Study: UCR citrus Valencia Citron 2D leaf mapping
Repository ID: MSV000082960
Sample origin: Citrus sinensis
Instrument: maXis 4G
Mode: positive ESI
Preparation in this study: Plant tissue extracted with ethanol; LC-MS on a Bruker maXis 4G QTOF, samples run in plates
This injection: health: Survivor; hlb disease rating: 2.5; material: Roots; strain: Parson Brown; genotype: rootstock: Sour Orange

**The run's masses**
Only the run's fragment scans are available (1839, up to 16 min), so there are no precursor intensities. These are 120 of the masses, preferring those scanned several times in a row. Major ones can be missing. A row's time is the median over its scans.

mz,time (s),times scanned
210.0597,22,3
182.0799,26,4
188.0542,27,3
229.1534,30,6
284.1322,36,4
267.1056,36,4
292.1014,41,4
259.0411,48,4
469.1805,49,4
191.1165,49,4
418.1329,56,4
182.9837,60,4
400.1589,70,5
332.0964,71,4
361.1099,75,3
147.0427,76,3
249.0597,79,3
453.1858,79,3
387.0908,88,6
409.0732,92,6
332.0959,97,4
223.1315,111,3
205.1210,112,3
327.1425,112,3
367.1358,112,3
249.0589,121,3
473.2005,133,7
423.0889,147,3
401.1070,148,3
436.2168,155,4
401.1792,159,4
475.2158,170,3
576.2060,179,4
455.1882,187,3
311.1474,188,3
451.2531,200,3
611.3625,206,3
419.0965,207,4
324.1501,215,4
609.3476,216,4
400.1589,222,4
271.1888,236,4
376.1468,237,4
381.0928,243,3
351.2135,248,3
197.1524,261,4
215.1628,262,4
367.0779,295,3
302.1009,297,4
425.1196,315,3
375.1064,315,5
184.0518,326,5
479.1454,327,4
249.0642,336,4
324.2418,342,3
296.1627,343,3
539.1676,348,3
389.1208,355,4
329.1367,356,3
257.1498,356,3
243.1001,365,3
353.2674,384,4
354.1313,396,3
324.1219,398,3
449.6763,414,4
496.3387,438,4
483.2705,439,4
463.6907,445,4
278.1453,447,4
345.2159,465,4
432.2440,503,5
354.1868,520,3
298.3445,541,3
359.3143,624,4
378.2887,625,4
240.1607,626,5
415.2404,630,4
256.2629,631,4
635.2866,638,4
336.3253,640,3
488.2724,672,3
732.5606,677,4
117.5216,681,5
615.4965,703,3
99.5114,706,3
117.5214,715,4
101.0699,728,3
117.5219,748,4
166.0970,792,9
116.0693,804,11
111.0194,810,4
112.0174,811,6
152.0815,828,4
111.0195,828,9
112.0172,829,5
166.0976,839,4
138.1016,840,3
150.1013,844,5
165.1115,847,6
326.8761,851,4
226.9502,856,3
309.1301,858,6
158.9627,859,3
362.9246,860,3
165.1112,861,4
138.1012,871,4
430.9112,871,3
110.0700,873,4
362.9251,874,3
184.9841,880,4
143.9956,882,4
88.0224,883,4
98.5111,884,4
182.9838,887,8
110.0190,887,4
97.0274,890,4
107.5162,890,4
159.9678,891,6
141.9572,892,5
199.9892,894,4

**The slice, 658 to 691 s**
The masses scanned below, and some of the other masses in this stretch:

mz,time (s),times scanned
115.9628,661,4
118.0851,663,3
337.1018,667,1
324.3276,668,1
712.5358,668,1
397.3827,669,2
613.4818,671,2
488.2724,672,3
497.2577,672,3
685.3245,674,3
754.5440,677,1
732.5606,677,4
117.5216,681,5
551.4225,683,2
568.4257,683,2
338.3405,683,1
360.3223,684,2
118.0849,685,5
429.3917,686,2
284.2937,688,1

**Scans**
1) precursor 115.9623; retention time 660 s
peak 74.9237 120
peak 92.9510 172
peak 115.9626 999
Reads as inorganic or metal-containing ion. (p = 0.80)

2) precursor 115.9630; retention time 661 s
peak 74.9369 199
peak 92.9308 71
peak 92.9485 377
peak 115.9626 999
Reads as inorganic or metal-containing ion. This scan alone may not settle the call. (p = 0.78)

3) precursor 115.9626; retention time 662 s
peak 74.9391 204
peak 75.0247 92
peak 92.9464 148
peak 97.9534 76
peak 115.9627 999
Reads as inorganic or metal-containing ion. (p = 0.80)

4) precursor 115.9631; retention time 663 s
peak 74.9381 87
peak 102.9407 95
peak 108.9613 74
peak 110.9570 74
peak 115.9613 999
Reads as inorganic or metal-containing ion. (p = 0.80)

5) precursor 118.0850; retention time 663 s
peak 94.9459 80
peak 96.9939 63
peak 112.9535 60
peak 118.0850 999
Tentative composition C5H12NO2+. This scan alone may not settle the call.

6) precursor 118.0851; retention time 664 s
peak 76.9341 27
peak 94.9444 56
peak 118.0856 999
Ion formula C5H12NO2+; adduct and structure open. This scan alone may not settle the call.

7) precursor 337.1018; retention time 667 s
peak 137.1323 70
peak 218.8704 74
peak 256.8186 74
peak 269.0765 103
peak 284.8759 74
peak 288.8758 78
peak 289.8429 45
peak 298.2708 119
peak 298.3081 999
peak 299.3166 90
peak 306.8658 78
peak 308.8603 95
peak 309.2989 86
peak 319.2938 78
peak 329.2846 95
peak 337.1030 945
Tentative composition C18H18NaO5+. This scan alone may not settle the call. Some main peaks are unassigned, so the spectrum may be mixed.

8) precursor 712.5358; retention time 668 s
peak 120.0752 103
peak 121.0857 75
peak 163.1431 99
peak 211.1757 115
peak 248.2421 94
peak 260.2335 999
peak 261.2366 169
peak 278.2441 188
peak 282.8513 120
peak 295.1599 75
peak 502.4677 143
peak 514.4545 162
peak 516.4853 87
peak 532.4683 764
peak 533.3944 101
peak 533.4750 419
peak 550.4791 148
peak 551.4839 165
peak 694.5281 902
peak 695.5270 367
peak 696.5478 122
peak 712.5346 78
Tentatively the lipid HexCer 34:3;O3 (C40H73NO9, [M+H]+). (p = 0.64).
Peak formulas, by exact mass:
712.5346: precursor
550.4791: C34H64NO4+ (C6H10O5 lost)
533.4750: C31H65O6+ (C9H9NO3 lost)
532.4683: C34H62NO3+ (C6H12O6 lost)
278.2441: C18H32NO+
260.2335: C18H30N+
121.0857: C5H13O3+

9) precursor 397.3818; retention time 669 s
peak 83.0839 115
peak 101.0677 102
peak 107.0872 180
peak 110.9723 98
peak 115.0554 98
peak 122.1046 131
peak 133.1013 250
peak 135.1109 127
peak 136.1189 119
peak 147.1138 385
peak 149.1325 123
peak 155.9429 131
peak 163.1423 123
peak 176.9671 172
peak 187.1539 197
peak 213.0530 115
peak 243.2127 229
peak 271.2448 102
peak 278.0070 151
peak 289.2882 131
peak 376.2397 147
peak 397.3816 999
Tentative composition C29H49+. This scan alone may not settle the call. Some main peaks are unassigned, so the spectrum may be mixed.

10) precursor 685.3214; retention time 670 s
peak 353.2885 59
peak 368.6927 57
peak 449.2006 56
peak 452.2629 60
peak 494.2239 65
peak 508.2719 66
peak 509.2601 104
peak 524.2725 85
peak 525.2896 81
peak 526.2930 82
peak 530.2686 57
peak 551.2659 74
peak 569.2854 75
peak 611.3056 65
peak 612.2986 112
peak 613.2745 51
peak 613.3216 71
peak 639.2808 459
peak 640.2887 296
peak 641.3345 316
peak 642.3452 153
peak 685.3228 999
Precursor loses C2H6O to 639.2808.

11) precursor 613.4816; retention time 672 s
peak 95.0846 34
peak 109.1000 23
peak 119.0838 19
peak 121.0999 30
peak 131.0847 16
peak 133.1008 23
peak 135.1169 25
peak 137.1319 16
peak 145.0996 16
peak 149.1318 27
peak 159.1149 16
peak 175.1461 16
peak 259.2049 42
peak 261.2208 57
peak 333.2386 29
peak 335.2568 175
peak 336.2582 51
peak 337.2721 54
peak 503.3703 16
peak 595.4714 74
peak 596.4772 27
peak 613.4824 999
Ion formula C39H65O5+; adduct and structure open. (p = 1.00). Likely class: Glycerolipids.
Peak formulas, by exact mass:
613.4824: precursor
595.4714: C39H63O4+ (H2O lost)
503.3703: C31H51O5+ (C8H14 lost)
337.2721: C21H37O3+
335.2568: C21H35O3+
333.2386: C21H33O3+
261.2208: C18H29O+
259.2049: C18H27O+
175.1461: C13H19+
159.1149: C12H15+
149.1318: C11H17+
145.0996: C11H13+
137.1319: C10H17+
135.1169: C10H15+
133.1008: C10H13+
131.0847: C10H11+
121.0999: C9H13+
119.0838: C9H11+
109.1000: C8H13+
95.0846: C7H11+

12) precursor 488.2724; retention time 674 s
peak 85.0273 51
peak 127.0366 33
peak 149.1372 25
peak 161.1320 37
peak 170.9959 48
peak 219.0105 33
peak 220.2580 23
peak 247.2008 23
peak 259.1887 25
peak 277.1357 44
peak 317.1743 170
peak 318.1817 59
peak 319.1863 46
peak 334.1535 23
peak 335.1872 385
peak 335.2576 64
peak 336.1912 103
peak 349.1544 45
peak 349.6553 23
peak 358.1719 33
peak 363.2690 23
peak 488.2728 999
By mass alone: 161.1320 C12H17+, 149.1372 C5H17N4O+.

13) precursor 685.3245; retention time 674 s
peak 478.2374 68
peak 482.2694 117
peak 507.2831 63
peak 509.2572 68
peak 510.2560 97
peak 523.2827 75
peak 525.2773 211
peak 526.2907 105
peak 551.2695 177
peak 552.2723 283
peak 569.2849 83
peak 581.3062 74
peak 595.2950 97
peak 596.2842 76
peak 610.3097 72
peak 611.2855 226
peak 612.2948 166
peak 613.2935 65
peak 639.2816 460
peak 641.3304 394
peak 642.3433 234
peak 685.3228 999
Precursor loses CO2 to 641.3304, C2H6O to 639.2816.

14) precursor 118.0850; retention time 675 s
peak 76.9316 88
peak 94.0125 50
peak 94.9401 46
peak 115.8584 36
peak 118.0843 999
Tentative composition C5H12NO2+.

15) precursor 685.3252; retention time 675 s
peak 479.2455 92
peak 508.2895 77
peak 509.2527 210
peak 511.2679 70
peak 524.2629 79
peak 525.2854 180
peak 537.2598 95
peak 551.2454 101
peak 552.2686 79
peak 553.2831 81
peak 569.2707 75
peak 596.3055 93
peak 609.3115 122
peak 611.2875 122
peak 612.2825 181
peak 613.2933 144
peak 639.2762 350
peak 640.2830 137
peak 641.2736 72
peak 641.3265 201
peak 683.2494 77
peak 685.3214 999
Precursor loses C2H6O to 639.2762, C5H8O4 to 553.2831.

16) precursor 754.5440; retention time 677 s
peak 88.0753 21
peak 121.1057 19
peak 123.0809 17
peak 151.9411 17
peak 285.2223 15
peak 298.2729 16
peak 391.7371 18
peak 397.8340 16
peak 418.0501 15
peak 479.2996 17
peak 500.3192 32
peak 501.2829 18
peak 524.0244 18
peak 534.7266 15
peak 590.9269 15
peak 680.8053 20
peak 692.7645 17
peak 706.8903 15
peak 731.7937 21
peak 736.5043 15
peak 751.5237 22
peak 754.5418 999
Ion formula C40H77NNaO10+; adduct and structure open. This ion alone may not settle the call.

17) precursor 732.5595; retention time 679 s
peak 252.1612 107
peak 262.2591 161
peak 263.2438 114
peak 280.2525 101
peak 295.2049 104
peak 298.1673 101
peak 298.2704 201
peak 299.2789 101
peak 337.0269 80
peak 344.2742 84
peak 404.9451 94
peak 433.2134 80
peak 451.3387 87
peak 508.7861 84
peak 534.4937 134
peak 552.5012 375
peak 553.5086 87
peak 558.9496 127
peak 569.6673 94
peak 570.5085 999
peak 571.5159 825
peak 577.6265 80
Tentatively the lipid HexCer 34:1;O4 (C40H77NO10, [M+H]+). (p = 0.64).
Peak formulas, by exact mass:
570.5085: C34H68NO5+ (C6H10O5 lost)
344.2742: C19H38NO4+
298.2704: C18H36NO2+
295.2049: C21H27O+

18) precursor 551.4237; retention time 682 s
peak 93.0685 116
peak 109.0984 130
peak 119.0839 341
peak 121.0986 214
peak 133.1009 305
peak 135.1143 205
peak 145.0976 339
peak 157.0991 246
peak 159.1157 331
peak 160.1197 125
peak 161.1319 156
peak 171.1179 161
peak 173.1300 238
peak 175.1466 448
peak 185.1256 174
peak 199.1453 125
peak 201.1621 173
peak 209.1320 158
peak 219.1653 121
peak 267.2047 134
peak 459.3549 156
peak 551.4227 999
Tentative composition C40H55O+. (p = 0.69).
Peak formulas, by exact mass:
551.4227: precursor
459.3549: C33H47O+ (C7H8 lost)
209.1320: C16H17+
201.1621: C15H21+
199.1453: C15H19+
175.1466: C13H19+
173.1300: C13H17+
161.1319: C12H17+
159.1157: C12H15+
157.0991: C12H13+
135.1143: C10H15+
133.1009: C10H13+
119.0839: C9H11+
93.0685: C7H9+

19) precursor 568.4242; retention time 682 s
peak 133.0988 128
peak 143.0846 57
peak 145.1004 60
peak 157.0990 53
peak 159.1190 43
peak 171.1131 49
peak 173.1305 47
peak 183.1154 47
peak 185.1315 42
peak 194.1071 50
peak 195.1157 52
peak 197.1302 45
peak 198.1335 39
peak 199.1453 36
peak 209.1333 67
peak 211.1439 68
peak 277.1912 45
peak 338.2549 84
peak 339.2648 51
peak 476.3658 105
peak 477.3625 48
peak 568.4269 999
Precursor loses C3H9NO2 to 477.3625. By mass alone: 145.1004 C11H13+, 143.0846 C11H11+.

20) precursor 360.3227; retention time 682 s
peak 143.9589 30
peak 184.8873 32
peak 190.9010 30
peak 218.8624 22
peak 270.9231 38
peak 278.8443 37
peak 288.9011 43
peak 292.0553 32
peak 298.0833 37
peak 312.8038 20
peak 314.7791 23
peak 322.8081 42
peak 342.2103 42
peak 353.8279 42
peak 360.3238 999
Ion formula C22H43NNaO+; adduct and structure open. This ion alone may not settle the call.

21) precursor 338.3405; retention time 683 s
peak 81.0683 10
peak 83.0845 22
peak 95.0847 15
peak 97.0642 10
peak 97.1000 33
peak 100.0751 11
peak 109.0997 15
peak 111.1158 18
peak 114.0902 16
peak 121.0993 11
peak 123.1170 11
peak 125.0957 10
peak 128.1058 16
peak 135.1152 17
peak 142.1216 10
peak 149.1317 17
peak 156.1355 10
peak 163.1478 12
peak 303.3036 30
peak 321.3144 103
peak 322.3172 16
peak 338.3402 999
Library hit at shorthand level: FA 22:1 amide | C22H43NO | [M+H]+.
Peak formulas, by exact mass:
338.3402: precursor
321.3144: C22H41O+ (NH3 lost)
303.3036: C22H39+ (H2O + NH3 lost)
163.1478: C12H19+
156.1355: C9H18NO+ (C13H26 lost)
149.1317: C11H17+
142.1216: C8H16NO+ (C14H28 lost)
135.1152: C10H15+
128.1058: C7H14NO+
125.0957: C8H13O+
123.1170: C9H15+
121.0993: C9H13+
114.0902: C6H12NO+
111.1158: C8H15+
109.0997: C8H13+
100.0751: C5H10NO+
97.1000: C7H13+
97.0642: C6H9O+
95.0847: C7H11+
83.0845: C6H11+
81.0683: C6H9+

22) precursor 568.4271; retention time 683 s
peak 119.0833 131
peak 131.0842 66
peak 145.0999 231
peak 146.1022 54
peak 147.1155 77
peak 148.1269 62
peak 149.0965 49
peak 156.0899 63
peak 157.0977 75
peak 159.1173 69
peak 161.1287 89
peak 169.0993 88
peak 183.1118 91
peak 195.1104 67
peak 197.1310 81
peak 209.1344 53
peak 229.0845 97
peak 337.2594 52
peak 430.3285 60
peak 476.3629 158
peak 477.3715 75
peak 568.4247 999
By mass alone: 147.1155 C11H15+, 145.0999 C11H13+.

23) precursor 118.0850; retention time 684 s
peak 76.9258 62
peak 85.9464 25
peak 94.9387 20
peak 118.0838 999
Ion formula C5H12NO2+; adduct and structure open. This scan alone may not settle the call.

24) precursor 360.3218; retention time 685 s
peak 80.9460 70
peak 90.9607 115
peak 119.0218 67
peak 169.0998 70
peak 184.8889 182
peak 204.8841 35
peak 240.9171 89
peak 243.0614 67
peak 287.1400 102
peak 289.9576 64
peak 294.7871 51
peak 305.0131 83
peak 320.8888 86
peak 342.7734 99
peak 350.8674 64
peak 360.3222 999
Comes out with scan 21, and the two masses fit one molecule, C22H43NO, as [M+H]+ there and [M+Na]+ here. The ion is then C22H43NNaO+.

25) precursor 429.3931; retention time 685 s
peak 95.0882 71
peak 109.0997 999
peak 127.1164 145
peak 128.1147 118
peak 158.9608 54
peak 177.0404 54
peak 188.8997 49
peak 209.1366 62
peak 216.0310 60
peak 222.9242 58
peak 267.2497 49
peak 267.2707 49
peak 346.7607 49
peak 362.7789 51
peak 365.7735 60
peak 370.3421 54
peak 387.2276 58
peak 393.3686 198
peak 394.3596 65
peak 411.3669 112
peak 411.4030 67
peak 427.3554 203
Tentative composition C26H53O4+. (p = 0.60).
Peak formulas, by exact mass:
393.3686: C26H49O2+ (2 H2O lost)
109.0997: C8H13+

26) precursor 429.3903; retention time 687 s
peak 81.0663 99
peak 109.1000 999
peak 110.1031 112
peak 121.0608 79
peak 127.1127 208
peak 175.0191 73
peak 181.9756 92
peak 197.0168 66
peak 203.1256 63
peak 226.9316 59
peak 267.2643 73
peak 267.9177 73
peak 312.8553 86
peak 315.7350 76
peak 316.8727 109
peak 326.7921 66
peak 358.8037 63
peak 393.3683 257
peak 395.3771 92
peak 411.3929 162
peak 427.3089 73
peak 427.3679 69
Tentative composition C26H53O4+. This scan alone may not settle the call. (p = 0.81).
Peak formulas, by exact mass:
393.3683: C26H49O2+ (2 H2O lost)
267.2643: C18H35O+ (C8H18O3 lost)
203.1256: C10H19O4+
109.1000: C8H13+

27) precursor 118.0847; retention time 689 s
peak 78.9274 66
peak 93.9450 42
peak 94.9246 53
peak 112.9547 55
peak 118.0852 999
Ion formula C5H12NO2+; adduct and structure open. This scan alone may not settle the call.

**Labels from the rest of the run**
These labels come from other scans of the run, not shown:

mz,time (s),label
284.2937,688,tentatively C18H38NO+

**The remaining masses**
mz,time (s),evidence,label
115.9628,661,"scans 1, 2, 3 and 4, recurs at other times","probably an inorganic or metal-containing ion (perhaps background, or a peak's tail)"
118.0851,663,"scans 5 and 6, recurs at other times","tentatively C5H12NO2+ (perhaps background, or a peak's tail)"
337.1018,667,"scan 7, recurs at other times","tentatively C18H18NaO5+ (the spectrum may be mixed) (perhaps background, or a peak's tail)"
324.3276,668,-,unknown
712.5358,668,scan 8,"tentatively HexCer 34:3;O3, C40H73NO9 [M+H]+"
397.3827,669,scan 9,tentatively C29H49+ (the spectrum may be mixed)
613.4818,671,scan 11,C39H65O5+
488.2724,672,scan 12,unknown
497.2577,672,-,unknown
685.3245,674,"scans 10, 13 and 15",unknown
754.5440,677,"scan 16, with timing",probably [M+Na]+ of the molecule that gives 732.5606 (tentatively HexCer 34:1;O4)
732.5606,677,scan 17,"tentatively HexCer 34:1;O4, C40H77NO10 [M+H]+"
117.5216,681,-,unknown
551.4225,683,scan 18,tentatively C40H55O+
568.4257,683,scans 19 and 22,unknown
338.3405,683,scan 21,"putatively FA 22:1 amide, C22H43NO [M+H]+, usually a lab contaminant"
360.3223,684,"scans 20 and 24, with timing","probably [M+Na]+ of the molecule that gives 338.3405 (putatively FA 22:1 amide), usually a lab contaminant"
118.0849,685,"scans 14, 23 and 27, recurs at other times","tentatively C5H12NO2+ (perhaps background, or a peak's tail)"
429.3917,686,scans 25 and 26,tentatively C26H53O4+

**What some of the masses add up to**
- At 677 s, 2 masses probably come from one molecule, tentatively HexCer 34:1;O4 (C40H77NO10): 732.5606 [M+H]+ and 754.5440 [M+Na]+.
- At 683 s, 2 masses probably come from one molecule, putatively FA 22:1 amide (C22H43NO), usually a lab contaminant: 338.3405 [M+H]+ and 360.3223 [M+Na]+.